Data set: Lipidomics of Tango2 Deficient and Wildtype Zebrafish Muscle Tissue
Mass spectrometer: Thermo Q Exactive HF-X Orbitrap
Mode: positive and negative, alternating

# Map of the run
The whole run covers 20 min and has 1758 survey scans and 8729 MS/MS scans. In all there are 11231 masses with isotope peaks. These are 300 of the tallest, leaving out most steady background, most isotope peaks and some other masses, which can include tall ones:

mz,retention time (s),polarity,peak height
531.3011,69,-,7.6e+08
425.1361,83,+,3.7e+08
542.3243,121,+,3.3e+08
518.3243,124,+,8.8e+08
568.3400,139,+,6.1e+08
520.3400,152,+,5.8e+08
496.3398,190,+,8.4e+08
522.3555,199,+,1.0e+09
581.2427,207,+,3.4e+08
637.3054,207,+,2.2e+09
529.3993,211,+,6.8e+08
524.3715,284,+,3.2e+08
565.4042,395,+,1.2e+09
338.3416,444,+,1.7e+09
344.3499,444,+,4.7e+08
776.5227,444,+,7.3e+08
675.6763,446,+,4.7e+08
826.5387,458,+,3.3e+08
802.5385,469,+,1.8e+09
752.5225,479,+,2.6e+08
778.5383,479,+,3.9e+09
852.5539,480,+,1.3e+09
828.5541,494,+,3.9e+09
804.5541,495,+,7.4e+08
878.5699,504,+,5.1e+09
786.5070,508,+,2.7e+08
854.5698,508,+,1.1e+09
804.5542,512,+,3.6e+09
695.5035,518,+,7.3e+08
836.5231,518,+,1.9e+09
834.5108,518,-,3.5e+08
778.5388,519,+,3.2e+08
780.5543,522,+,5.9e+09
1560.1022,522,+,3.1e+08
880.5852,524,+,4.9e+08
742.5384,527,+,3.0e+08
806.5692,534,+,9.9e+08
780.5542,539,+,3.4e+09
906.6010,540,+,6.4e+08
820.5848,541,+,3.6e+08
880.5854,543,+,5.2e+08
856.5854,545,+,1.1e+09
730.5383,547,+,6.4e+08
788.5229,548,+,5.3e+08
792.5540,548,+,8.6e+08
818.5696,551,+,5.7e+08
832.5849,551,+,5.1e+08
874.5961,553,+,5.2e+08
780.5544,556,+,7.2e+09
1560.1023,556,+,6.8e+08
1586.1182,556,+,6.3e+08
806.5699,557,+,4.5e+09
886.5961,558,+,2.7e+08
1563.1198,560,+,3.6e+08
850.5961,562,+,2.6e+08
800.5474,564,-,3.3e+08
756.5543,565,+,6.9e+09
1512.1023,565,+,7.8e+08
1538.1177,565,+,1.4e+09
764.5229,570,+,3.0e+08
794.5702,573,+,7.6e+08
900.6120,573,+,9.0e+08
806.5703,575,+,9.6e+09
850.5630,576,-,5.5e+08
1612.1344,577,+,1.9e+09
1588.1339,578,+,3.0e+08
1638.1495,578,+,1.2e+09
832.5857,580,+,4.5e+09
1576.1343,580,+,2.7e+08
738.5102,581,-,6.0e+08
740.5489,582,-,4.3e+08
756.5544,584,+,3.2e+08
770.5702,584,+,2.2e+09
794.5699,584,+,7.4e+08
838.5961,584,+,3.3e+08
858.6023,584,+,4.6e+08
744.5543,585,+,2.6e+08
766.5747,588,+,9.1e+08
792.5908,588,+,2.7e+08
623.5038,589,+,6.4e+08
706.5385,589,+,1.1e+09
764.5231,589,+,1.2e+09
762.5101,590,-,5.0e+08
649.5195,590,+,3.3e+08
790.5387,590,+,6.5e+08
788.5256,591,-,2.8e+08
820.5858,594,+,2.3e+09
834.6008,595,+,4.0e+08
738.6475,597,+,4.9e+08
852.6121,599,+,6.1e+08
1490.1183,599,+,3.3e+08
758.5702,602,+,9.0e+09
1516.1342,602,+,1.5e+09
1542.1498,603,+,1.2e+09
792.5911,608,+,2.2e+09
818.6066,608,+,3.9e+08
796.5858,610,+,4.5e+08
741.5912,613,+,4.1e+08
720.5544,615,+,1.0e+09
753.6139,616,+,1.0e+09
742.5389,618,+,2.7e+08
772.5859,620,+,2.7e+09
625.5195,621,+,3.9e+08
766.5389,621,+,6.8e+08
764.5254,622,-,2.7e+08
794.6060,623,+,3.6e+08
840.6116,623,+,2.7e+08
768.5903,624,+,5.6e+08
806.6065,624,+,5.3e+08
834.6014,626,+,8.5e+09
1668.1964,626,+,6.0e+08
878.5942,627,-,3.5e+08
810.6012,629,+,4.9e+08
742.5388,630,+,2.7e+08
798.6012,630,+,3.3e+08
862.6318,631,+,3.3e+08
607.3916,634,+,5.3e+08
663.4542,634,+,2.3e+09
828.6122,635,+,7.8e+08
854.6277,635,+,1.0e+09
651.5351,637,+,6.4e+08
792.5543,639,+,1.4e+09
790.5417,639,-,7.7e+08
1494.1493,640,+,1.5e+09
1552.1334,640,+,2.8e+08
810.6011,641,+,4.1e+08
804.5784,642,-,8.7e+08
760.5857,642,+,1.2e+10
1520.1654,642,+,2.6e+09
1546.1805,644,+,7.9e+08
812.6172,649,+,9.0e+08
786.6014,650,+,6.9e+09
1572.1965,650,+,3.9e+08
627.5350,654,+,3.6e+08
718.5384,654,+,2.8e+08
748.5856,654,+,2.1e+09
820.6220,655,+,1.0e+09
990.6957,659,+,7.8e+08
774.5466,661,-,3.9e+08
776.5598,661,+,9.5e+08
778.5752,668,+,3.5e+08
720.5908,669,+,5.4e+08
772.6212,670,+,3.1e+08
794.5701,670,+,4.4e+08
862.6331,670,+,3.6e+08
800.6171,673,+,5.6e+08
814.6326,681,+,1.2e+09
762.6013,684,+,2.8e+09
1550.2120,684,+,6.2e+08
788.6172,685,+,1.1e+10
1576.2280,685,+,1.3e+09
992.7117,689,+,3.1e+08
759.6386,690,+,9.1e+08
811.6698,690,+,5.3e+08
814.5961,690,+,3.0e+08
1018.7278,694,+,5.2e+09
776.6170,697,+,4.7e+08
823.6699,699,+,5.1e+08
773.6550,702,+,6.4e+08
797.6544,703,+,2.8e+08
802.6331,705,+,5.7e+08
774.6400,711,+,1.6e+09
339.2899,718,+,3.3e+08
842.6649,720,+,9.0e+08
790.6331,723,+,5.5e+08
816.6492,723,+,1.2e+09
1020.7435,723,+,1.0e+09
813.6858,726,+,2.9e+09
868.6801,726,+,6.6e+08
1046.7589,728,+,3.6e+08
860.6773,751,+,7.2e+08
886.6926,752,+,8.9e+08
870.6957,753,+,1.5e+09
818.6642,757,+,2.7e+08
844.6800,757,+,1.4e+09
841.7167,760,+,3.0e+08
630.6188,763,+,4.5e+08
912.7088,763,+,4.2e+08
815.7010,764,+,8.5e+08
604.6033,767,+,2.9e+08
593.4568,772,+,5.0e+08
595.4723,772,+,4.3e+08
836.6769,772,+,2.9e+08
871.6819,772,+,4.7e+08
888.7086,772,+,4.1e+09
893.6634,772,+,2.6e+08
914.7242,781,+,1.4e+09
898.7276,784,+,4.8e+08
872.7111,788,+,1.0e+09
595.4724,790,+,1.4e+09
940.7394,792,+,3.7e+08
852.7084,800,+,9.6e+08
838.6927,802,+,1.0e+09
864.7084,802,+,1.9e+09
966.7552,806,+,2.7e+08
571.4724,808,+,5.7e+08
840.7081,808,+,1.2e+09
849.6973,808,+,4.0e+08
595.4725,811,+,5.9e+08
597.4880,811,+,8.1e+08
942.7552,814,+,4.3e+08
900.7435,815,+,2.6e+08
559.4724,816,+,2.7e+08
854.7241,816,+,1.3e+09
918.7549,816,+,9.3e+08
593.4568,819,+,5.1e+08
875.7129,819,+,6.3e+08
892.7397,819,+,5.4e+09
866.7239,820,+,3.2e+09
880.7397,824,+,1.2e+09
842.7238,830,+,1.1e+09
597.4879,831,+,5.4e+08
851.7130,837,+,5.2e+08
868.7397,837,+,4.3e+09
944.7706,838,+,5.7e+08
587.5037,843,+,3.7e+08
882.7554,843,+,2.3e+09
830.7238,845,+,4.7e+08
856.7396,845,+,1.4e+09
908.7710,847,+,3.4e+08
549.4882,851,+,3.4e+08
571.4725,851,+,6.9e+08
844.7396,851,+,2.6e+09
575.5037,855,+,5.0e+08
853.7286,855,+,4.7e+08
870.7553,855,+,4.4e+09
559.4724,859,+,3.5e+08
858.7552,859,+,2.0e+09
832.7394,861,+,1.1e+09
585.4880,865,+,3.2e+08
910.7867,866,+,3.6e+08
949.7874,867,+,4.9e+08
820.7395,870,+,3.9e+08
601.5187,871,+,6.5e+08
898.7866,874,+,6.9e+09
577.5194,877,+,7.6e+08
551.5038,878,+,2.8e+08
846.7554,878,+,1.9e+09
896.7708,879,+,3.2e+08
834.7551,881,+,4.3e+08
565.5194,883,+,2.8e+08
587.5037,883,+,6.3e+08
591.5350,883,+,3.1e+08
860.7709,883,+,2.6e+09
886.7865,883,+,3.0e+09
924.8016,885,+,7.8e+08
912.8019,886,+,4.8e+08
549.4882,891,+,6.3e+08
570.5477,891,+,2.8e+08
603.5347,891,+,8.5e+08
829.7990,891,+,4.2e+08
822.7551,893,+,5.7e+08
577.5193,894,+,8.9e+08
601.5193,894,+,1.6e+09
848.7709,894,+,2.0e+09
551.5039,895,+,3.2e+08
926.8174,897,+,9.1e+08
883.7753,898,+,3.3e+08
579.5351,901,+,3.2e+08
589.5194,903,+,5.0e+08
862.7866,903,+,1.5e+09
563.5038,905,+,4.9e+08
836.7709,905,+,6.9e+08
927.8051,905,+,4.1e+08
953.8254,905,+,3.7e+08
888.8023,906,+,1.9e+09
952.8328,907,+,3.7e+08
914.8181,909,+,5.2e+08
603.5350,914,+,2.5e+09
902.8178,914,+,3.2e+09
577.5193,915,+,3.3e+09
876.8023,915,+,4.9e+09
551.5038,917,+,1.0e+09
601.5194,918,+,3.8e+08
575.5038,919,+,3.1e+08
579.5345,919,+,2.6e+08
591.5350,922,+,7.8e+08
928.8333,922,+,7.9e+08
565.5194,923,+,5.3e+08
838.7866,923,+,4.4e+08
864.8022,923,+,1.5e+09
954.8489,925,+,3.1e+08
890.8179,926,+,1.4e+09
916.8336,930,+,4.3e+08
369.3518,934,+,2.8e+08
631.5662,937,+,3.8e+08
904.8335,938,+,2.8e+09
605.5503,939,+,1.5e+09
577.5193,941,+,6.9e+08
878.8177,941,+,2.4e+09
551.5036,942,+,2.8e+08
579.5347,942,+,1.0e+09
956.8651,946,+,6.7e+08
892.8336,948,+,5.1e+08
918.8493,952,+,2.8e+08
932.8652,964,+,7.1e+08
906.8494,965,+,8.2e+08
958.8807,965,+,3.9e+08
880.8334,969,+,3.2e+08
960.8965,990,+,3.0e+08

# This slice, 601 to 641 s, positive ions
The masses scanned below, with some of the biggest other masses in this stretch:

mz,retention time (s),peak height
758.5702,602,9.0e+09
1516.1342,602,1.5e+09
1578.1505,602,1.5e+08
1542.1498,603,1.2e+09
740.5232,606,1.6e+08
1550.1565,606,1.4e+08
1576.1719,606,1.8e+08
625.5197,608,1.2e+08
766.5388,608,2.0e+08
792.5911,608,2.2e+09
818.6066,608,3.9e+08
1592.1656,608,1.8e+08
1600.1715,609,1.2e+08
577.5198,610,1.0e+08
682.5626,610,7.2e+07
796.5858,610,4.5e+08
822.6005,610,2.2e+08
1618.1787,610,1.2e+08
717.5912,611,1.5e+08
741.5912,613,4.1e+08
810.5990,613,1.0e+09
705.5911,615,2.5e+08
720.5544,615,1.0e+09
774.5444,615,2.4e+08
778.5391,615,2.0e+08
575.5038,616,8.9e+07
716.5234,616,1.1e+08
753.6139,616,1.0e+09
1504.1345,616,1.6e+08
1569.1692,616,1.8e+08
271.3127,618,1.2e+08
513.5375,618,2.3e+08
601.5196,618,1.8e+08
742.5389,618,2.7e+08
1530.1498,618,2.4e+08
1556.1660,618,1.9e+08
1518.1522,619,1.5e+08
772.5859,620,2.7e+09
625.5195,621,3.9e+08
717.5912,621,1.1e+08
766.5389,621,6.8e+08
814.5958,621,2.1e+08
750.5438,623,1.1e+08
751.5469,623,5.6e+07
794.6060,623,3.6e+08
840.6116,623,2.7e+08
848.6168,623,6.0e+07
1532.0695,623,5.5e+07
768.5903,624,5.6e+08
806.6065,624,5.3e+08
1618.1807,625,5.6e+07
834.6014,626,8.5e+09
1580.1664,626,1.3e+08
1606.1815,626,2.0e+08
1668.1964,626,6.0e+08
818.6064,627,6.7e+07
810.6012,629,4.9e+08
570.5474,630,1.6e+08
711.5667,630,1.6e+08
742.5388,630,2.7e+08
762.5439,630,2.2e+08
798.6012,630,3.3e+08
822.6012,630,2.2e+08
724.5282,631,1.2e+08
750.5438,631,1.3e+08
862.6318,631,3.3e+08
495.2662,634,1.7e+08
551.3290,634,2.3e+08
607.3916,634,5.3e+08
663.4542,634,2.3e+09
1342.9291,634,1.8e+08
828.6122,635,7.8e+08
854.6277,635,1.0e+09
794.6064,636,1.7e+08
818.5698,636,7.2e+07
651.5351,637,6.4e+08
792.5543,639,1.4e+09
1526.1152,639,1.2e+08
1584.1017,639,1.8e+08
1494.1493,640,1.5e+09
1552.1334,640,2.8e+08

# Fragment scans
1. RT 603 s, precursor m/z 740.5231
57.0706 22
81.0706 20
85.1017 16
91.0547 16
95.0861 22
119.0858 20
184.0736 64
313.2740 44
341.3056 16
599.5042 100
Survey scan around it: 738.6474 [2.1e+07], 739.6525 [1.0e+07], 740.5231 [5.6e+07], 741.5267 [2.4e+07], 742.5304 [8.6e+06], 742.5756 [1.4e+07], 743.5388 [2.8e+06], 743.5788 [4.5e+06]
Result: Composition C41H75NO8P+; not identified further. Likely class: Glycerophospholipids.
Fragment ions: m/z 57.0706 C4H9+; m/z 81.0706 C6H9+; m/z 85.1017 C6H13+; m/z 91.0547 C7H7+; m/z 95.0861 C7H11+; m/z 119.0858 C9H11+; m/z 184.0736 C5H15NO4P+; m/z 313.2740 C19H37O3+; m/z 341.3056 C21H41O3+; m/z 599.5042 C39H67O4+

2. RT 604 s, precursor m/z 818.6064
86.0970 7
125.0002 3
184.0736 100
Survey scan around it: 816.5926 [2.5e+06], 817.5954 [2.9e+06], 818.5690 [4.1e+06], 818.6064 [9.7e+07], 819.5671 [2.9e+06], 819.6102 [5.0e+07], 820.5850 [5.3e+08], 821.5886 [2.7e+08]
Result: ether phosphatidylcholine; PC O-40:7; C48H84NO7P; [M+H]+.
Fragment ions: m/z 86.0970 C5H12N+; m/z 184.0736 C5H15NO4P+

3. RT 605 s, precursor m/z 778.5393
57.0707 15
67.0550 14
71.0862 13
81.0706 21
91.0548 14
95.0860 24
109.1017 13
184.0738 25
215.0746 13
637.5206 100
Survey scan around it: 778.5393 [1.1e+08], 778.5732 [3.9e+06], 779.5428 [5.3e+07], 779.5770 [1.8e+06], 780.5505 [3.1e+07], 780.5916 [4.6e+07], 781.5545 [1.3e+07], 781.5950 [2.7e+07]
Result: Composition C44H77NO8P+; not identified further. Likely class: Glycerophospholipids.
Fragment ions: m/z 57.0707 C4H9+; m/z 67.0550 C5H7+; m/z 71.0862 C5H11+; m/z 81.0706 C6H9+; m/z 91.0548 C7H7+; m/z 95.0860 C7H11+; m/z 109.1017 C8H13+; m/z 184.0738 C5H15NO4P+; m/z 215.0746 C16H9N+•

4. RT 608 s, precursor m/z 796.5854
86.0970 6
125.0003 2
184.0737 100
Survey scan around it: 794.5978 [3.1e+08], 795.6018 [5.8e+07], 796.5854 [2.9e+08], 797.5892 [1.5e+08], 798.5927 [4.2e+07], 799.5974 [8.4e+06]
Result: Composition C45H83NO8P+; not identified further. Likely class: Glycerophospholipids.
Fragment ions: m/z 86.0970 C5H12N+; m/z 184.0737 C5H15NO4P+

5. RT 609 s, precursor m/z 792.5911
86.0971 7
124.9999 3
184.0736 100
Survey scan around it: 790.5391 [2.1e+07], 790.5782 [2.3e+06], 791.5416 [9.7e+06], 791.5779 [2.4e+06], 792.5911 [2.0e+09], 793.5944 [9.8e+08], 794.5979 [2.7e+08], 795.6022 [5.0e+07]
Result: [M+H]+ of PC O-38:6, C46H82NO7P (rule-based lipid annotation). Only the total of carbons and double bonds is known.
Fragment ions: m/z 86.0971 C5H12N+; m/z 184.0736 C5H15NO4P+

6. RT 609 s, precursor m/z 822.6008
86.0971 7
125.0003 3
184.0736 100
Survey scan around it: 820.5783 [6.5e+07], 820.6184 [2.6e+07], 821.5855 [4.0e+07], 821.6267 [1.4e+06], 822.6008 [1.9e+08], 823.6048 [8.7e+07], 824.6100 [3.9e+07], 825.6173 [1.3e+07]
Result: Composition C47H85NO8P+; not identified further. Likely class: Glycerophospholipids.
Fragment ions: m/z 86.0971 C5H12N+; m/z 184.0736 C5H15NO4P+

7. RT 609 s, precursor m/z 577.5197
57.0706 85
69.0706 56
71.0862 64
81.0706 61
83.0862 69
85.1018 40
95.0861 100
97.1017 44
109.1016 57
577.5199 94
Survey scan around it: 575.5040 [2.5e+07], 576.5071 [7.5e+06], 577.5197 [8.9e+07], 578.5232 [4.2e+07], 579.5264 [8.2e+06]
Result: Composition C37H69O4+; not identified further. Likely class: Glycerolipids.
Fragment ions: m/z 57.0706 C4H9+; m/z 69.0706 C5H9+; m/z 71.0862 C5H11+; m/z 81.0706 C6H9+; m/z 83.0862 C6H11+; m/z 85.1018 C6H13+; m/z 95.0861 C7H11+; m/z 97.1017 C7H13+; m/z 109.1016 C8H13+; m/z 577.5199 precursor

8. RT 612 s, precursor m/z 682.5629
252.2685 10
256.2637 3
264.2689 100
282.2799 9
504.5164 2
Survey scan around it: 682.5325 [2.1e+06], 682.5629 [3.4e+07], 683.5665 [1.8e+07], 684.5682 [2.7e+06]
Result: Probably HexCer 34:1;O2, C40H77NO8, as [M+H-H2O]+.
Fragment ions: m/z 264.2689 C18H34N+; m/z 282.2799 C18H36NO+

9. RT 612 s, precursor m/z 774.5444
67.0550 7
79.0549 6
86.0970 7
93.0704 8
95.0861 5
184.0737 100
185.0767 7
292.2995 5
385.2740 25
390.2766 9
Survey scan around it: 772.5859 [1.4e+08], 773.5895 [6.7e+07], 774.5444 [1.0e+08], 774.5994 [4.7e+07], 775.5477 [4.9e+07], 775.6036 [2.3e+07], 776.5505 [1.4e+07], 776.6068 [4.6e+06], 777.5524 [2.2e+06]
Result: Composition C45H77NO7P+; not identified further. Likely class: Glycerophospholipids.
Fragment ions: m/z 67.0550 C5H7+; m/z 79.0549 C6H7+; m/z 86.0970 C5H12N+; m/z 93.0704 C7H9+; m/z 95.0861 C7H11+; m/z 184.0737 C5H15NO4P+

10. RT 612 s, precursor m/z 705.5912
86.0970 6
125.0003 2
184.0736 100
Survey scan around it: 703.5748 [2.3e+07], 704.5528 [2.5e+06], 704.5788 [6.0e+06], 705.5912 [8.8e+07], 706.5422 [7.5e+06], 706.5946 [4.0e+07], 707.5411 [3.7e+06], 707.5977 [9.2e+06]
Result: SM 34:0;O2, C39H81N2O6P, [M+H]+; sphingomyelin by its class-specific fragments.
Fragment ions: m/z 86.0970 C5H12N+; m/z 184.0736 C5H15NO4P+

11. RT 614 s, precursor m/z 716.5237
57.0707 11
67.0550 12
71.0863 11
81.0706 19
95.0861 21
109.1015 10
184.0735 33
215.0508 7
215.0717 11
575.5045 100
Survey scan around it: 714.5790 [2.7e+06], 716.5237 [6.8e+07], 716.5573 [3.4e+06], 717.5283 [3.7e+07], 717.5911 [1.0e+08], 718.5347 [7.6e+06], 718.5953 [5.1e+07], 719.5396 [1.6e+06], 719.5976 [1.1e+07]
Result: Composition C39H75NO8P+; not identified further. Likely class: Glycerophospholipids.
Fragment ions: m/z 57.0707 C4H9+; m/z 67.0550 C5H7+; m/z 71.0863 C5H11+; m/z 81.0706 C6H9+; m/z 95.0861 C7H11+; m/z 109.1015 C8H13+; m/z 184.0735 C5H15NO4P+; m/z 215.0717 C13H11O3+; m/z 575.5045 C37H67O4+

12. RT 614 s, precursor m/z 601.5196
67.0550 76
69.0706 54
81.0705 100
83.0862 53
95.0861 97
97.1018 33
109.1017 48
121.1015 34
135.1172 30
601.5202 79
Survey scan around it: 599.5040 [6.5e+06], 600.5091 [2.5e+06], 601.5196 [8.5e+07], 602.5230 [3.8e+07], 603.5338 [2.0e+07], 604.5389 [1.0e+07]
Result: Composition C39H69O4+; not identified further. Likely class: Glycerolipids.
Fragment ions: m/z 67.0550 C5H7+; m/z 69.0706 C5H9+; m/z 81.0705 C6H9+; m/z 83.0862 C6H11+; m/z 95.0861 C7H11+; m/z 97.1018 C7H13+; m/z 109.1017 C8H13+; m/z 121.1015 C9H13+; m/z 135.1172 C10H15+; m/z 601.5202 precursor

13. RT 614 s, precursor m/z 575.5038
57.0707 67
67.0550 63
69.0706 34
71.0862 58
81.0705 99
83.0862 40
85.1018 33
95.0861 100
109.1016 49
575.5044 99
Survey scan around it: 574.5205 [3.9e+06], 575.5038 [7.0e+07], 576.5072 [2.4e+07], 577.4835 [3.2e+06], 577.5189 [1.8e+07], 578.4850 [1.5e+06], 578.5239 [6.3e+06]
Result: Composition C37H67O4+; not identified further. Likely class: Glycerolipids.
Fragment ions: m/z 57.0707 C4H9+; m/z 67.0550 C5H7+; m/z 69.0706 C5H9+; m/z 71.0862 C5H11+; m/z 81.0705 C6H9+; m/z 83.0862 C6H11+; m/z 85.1018 C6H13+; m/z 95.0861 C7H11+; m/z 109.1016 C8H13+; m/z 575.5044 precursor

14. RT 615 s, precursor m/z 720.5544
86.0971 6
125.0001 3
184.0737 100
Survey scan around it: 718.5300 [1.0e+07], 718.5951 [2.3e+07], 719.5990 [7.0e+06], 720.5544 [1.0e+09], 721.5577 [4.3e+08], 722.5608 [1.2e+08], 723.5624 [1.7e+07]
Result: Composition C39H79NO8P+; not identified further. Likely class: Glycerophospholipids.
Fragment ions: m/z 86.0971 C5H12N+; m/z 184.0737 C5H15NO4P+

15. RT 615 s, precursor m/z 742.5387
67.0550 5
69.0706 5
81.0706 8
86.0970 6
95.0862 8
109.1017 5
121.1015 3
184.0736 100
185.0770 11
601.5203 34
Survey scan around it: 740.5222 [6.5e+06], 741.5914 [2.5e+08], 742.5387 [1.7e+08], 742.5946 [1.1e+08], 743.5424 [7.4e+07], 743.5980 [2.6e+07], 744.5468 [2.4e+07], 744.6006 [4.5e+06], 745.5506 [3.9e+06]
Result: Composition C39H78NNaO8P+; not identified further. Likely class: Glycerophospholipids. This ion alone may not settle the call.
Fragment ions: m/z 67.0550 C5H7+; m/z 69.0706 C5H9+; m/z 81.0706 C6H9+; m/z 86.0970 C5H12N+; m/z 95.0862 C7H11+; m/z 109.1017 C8H13+; m/z 601.5203 C37H70NaO4+

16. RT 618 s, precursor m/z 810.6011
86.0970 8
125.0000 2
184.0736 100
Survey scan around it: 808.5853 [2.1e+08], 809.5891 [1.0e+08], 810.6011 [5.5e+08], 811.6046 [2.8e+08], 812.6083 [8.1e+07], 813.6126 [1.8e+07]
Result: phosphatidylcholine; PC 38:4; C46H84NO8P; [M+H]+. Only the total of carbons and double bonds is known.
Fragment ions: m/z 86.0970 C5H12N+; m/z 184.0736 C5H15NO4P+

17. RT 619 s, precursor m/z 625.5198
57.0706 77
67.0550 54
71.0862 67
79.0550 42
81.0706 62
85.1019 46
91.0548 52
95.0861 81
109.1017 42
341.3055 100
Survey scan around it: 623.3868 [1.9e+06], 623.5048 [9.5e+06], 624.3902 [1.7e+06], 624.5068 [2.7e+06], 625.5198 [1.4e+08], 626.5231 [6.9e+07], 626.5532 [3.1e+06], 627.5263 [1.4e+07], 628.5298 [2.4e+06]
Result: Composition C41H69O4+; not identified further. Likely class: Glycerolipids.
Fragment ions: m/z 57.0706 C4H9+; m/z 67.0550 C5H7+; m/z 71.0862 C5H11+; m/z 79.0550 C6H7+; m/z 81.0706 C6H9+; m/z 85.1019 C6H13+; m/z 91.0548 C7H7+; m/z 95.0861 C7H11+; m/z 109.1017 C8H13+; m/z 341.3055 C21H41O3+

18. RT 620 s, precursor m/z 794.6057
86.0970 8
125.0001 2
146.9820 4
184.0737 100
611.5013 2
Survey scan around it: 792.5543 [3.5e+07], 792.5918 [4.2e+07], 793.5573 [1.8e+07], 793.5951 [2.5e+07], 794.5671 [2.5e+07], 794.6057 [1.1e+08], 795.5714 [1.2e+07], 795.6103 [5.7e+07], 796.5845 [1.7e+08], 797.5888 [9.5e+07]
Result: Ion C46H85NO7P+, likely [M+H]+ of C46H84NO7P; structure open. Likely class: Glycerophospholipids.
Fragment ions: m/z 86.0970 C5H12N+; m/z 184.0737 C5H15NO4P+

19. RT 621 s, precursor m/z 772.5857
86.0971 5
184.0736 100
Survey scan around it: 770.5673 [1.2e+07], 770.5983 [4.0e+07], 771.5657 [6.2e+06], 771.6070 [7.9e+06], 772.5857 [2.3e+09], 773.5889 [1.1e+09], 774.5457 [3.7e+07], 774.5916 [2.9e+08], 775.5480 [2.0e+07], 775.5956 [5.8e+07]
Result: Composition C43H83NO8P+; not identified further. Likely class: Glycerophospholipids.
Fragment ions: m/z 86.0971 C5H12N+; m/z 184.0736 C5H15NO4P+

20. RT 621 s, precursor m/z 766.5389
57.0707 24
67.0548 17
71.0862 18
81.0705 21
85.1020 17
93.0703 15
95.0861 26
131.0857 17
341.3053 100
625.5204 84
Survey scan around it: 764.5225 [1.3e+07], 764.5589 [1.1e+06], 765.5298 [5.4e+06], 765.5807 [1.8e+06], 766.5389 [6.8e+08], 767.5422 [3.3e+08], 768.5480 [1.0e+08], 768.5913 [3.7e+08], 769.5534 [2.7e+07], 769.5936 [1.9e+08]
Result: Composition C43H77NO8P+; not identified further. Likely class: Glycerophospholipids.
Fragment ions: m/z 57.0707 C4H9+; m/z 67.0548 C5H7+; m/z 71.0862 C5H11+; m/z 81.0705 C6H9+; m/z 85.1020 C6H13+; m/z 93.0703 C7H9+; m/z 95.0861 C7H11+; m/z 131.0857 C10H11+; m/z 341.3053 C21H41O3+

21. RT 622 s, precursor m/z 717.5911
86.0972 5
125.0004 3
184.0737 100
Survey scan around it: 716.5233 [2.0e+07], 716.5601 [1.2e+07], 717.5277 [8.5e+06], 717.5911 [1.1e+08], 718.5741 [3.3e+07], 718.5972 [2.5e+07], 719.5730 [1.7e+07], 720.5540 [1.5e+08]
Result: SM 35:1;O2, C40H81N2O6P, [M+H]+; sphingomyelin by its class-specific fragments. Sum composition; the individual chains are not resolved.
Fragment ions: m/z 86.0972 C5H12N+; m/z 184.0737 C5H15NO4P+

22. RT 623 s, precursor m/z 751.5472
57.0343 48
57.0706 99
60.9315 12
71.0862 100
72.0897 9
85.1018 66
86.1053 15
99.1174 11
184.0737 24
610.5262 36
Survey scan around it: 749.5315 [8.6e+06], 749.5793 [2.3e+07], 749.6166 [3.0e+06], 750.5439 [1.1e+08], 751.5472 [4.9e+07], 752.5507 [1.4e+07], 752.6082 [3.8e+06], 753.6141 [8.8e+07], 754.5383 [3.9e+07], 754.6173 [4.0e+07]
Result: Composition C43H77NO7P+; not identified further. Likely class: Glycerophospholipids. What was isolated is the M+1 isotope of that ion.

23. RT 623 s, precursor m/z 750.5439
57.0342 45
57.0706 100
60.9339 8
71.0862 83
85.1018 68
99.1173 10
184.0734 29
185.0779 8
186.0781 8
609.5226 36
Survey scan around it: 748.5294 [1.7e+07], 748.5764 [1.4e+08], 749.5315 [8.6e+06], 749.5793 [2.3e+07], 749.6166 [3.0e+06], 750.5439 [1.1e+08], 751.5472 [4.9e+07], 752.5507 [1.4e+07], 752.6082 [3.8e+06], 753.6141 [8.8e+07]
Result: Composition C43H77NO7P+; not identified further. Likely class: Glycerophospholipids. This scan alone may not settle the call.
Fragment ions: m/z 57.0342 C3H5O+; m/z 57.0706 C4H9+; m/z 71.0862 C5H11+; m/z 85.1018 C6H13+; m/z 99.1173 C7H15+; m/z 184.0734 C5H15NO4P+

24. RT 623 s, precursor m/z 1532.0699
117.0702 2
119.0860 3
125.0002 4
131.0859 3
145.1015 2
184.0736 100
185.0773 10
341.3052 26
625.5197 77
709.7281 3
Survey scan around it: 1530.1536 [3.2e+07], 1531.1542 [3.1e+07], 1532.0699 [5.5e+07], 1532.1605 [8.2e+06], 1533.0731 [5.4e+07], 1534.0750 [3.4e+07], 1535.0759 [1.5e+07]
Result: Tentative composition C86H153N2O16P2+. This ion alone may not settle the call.

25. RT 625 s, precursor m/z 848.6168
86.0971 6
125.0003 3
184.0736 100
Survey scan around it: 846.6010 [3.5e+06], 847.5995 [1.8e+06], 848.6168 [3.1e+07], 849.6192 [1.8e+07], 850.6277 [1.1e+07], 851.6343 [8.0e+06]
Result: Composition C49H87NO8P+; not identified further.
Fragment ions: m/z 86.0971 C5H12N+; m/z 184.0736 C5H15NO4P+

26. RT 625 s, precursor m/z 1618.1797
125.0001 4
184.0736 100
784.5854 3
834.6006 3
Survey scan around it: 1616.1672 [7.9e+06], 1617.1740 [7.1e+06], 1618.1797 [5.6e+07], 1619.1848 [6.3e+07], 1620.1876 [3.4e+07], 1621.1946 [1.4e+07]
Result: Tentative composition C90H168N2NaO16P2+.

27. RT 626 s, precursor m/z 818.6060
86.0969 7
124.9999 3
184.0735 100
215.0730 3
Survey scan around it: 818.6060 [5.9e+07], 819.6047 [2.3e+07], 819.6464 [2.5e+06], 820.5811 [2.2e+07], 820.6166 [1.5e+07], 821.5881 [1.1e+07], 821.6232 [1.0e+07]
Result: [M+H]+ of PC O-40:7, C48H84NO7P (rule-based lipid annotation). Only the total of carbons and double bonds is known.
Fragment ions: m/z 86.0969 C5H12N+; m/z 184.0735 C5H15NO4P+

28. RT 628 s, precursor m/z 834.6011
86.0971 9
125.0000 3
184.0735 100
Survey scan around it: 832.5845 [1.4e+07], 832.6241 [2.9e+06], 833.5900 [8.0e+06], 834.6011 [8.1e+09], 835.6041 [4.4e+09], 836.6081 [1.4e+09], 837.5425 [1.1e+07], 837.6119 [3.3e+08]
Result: [M+H]+ of PC 40:6, C48H84NO8P.
Fragment ions: m/z 86.0971 C5H12N+; m/z 184.0735 C5H15NO4P+

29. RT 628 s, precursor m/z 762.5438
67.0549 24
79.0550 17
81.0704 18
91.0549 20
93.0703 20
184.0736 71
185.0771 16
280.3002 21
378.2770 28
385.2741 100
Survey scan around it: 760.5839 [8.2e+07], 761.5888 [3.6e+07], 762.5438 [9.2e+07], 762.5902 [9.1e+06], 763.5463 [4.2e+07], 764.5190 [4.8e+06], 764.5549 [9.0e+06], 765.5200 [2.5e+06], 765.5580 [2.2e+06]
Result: ether phosphatidylcholine; PC O-36:7; C44H76NO7P; [M+H]+.
Fragment ions: m/z 67.0549 C5H7+; m/z 79.0550 C6H7+; m/z 81.0704 C6H9+; m/z 91.0549 C7H7+; m/z 93.0703 C7H9+; m/z 184.0736 C5H15NO4P+; m/z 280.3002 C19H38N+; m/z 378.2770 C19H41NO4P+

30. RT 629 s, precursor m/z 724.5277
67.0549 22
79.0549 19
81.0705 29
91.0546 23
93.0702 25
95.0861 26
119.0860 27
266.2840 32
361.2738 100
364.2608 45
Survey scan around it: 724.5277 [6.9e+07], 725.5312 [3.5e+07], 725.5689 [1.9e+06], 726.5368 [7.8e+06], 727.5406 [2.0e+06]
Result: Composition C41H75NO7P+; not identified further. Likely class: Glycerophospholipids.
Fragment ions: m/z 67.0549 C5H7+; m/z 79.0549 C6H7+; m/z 81.0705 C6H9+; m/z 91.0546 C7H7+; m/z 93.0702 C7H9+; m/z 95.0861 C7H11+; m/z 119.0860 C9H11+

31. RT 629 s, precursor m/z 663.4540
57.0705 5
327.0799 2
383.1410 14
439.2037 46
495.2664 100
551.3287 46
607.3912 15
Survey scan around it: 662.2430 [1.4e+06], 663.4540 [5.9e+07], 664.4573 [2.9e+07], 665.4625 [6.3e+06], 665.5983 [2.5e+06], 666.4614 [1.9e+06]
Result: [M+H]+, C42H63O4P, CC(C)(C)c1ccc(OP(=O)(Oc2ccc(C(C)(C)C)cc2C(C)(C)C)Oc2ccc(C(C)(C)C)cc2C(C)(C)C)c(C(C)(C)C)c1, Tris(2,4-di-tert-butylphenyl)phosphate [level 2].
Fragment ions: m/z 383.1410 C22H24O4P+; m/z 439.2037 C26H32O4P+; m/z 495.2664 C30H40O4P+

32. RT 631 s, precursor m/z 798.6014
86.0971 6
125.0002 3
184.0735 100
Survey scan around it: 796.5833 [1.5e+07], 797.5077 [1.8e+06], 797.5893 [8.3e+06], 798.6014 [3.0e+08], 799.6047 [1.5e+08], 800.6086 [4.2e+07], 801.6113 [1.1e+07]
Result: Tentative composition C45H85NO8P+.
Fragment ions: m/z 86.0971 C5H12N+; m/z 184.0735 C5H15NO4P+

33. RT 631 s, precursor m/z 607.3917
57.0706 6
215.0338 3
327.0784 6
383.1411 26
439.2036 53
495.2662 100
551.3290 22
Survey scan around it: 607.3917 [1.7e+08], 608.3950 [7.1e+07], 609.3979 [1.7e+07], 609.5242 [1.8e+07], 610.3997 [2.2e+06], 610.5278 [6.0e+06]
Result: Ion C38H56O4P+, likely [M+H]+ of C38H55O4P; structure open.
Fragment ions: m/z 57.0706 C4H9+; m/z 327.0784 C18H16O4P+; m/z 383.1411 C22H24O4P+; m/z 439.2036 C26H32O4P+; m/z 495.2662 C30H40O4P+; m/z 551.3290 C34H48O4P+
Ranked candidates for C38H55O4P [M+H]+: CC(C)(C)c1ccc(OP(=O)(Oc2ccc(C(C)(C)C)cc2C(C)(C)C)Oc2ccc(C(C)(C)C)cc2C(C)(C)C)cc1 (in silico): 16%; (2-tert-butylphenyl) bis(2,4-ditert-butylphenyl) phosphate, CC(C)(C)c1ccc(OP(=O)(Oc2ccccc2C(C)(C)C)Oc2ccc(C(C)(C)C)cc2C(C)(C)C)c(C(C)(C)C)c1: 4%; none of these: 80%

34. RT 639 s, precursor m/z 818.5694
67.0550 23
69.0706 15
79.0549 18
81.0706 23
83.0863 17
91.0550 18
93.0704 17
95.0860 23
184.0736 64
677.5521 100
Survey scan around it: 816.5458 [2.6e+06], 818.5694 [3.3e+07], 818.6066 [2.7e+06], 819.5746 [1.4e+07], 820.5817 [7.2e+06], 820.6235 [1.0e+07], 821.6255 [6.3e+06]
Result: Composition C47H81NO8P+; not identified further.
Fragment ions: m/z 67.0550 C5H7+; m/z 69.0706 C5H9+; m/z 79.0549 C6H7+; m/z 81.0706 C6H9+; m/z 83.0863 C6H11+; m/z 91.0550 C7H7+; m/z 93.0704 C7H9+; m/z 95.0860 C7H11+; m/z 184.0736 C5H15NO4P+

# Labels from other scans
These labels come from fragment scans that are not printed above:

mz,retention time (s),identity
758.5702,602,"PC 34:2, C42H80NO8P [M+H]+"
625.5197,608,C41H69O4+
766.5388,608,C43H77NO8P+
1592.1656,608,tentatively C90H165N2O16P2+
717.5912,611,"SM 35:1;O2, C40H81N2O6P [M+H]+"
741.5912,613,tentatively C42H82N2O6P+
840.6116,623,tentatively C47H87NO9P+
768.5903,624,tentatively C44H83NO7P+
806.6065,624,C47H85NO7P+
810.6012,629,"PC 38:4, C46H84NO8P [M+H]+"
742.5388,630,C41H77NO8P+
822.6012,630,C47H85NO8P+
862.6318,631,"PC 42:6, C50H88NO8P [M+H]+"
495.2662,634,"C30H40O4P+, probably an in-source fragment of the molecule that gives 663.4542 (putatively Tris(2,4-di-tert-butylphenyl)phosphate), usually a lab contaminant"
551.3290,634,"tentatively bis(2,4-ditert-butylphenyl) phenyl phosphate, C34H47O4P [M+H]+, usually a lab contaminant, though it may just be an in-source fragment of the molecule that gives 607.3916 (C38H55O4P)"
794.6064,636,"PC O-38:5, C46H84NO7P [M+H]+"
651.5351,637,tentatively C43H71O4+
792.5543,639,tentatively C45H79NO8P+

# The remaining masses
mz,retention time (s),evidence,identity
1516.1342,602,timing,probably [2M+H]+ of the molecule that gives 758.5702 (PC 34:2)
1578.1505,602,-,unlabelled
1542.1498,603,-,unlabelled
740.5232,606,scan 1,C41H75NO8P+
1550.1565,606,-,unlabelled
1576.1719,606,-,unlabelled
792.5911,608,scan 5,"PC O-38:6, C46H82NO7P [M+H]+"
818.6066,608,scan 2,"PC O-40:7, C48H84NO7P [M+H]+"
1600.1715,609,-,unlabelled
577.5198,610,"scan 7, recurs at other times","C37H69O4+ (perhaps background, or a peak's tail)"
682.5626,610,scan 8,"likely HexCer 34:1;O2, C40H77NO8 [M+H-H2O]+"
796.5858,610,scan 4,C45H83NO8P+
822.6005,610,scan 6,C47H85NO8P+
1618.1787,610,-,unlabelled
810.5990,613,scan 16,"PC 38:4, C46H84NO8P [M+H]+"
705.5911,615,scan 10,"SM 34:0;O2, C39H81N2O6P [M+H]+"
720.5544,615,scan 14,C39H79NO8P+
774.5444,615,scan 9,C45H77NO7P+
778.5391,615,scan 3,C44H77NO8P+
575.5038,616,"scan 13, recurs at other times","C37H67O4+ (perhaps background, or a peak's tail)"
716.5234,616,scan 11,C39H75NO8P+
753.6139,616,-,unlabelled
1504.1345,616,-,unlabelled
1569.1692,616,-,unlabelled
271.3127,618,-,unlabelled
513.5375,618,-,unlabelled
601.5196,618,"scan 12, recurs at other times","C39H69O4+ (perhaps background, or a peak's tail)"
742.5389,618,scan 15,probably C39H78NNaO8P+
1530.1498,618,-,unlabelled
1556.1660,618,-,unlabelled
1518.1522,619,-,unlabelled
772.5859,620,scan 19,C43H83NO8P+
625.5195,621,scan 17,C41H69O4+
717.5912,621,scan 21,"SM 35:1;O2, C40H81N2O6P [M+H]+"
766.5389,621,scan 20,C43H77NO8P+
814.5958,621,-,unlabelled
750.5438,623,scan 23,probably C43H77NO7P+
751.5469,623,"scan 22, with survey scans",probably an isotope peak of 750.5438
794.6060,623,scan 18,probably C46H84NO7P [M+H]+
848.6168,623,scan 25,C49H87NO8P+
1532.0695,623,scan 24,tentatively C86H153N2O16P2+
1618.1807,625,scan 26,tentatively C90H168N2NaO16P2+
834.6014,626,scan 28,"PC 40:6, C48H84NO8P [M+H]+"
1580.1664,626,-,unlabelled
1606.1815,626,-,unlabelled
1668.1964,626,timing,probably [2M+H]+ of the molecule that gives 834.6014 (PC 40:6)
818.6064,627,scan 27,"PC O-40:7, C48H84NO7P [M+H]+"
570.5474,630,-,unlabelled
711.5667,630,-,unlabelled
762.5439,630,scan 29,"PC O-36:7, C44H76NO7P [M+H]+"
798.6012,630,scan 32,tentatively C45H85NO8P+
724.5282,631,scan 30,C41H75NO7P+
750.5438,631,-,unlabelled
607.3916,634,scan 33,probably C38H55O4P [M+H]+
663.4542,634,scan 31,"putatively Tris(2,4-di-tert-butylphenyl)phosphate, C42H63O4P [M+H]+, usually a lab contaminant"
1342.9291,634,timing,"probably [2M+NH4]+ of the molecule that gives 663.4542 (putatively Tris(2,4-di-tert-butylphenyl)phosphate), usually a lab contaminant"
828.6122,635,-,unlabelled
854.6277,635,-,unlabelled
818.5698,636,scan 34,C47H81NO8P+
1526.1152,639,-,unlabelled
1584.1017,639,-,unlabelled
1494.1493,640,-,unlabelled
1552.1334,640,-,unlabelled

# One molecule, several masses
- At 602 s, 2 masses probably come from one molecule, PC 34:2 (C42H80NO8P): 758.5702 [M+H]+ and 1516.1342 [2M+H]+.
- At 626 s, 2 masses probably come from one molecule, PC 40:6 (C48H84NO8P): 834.6014 [M+H]+ and 1668.1964 [2M+H]+.
- At 634 s, 3 masses probably come from one molecule, putatively Tris(2,4-di-tert-butylphenyl)phosphate (C42H63O4P), usually a lab contaminant: 663.4542 [M+H]+, 1342.9291 [2M+NH4]+ and 495.2662 fragment.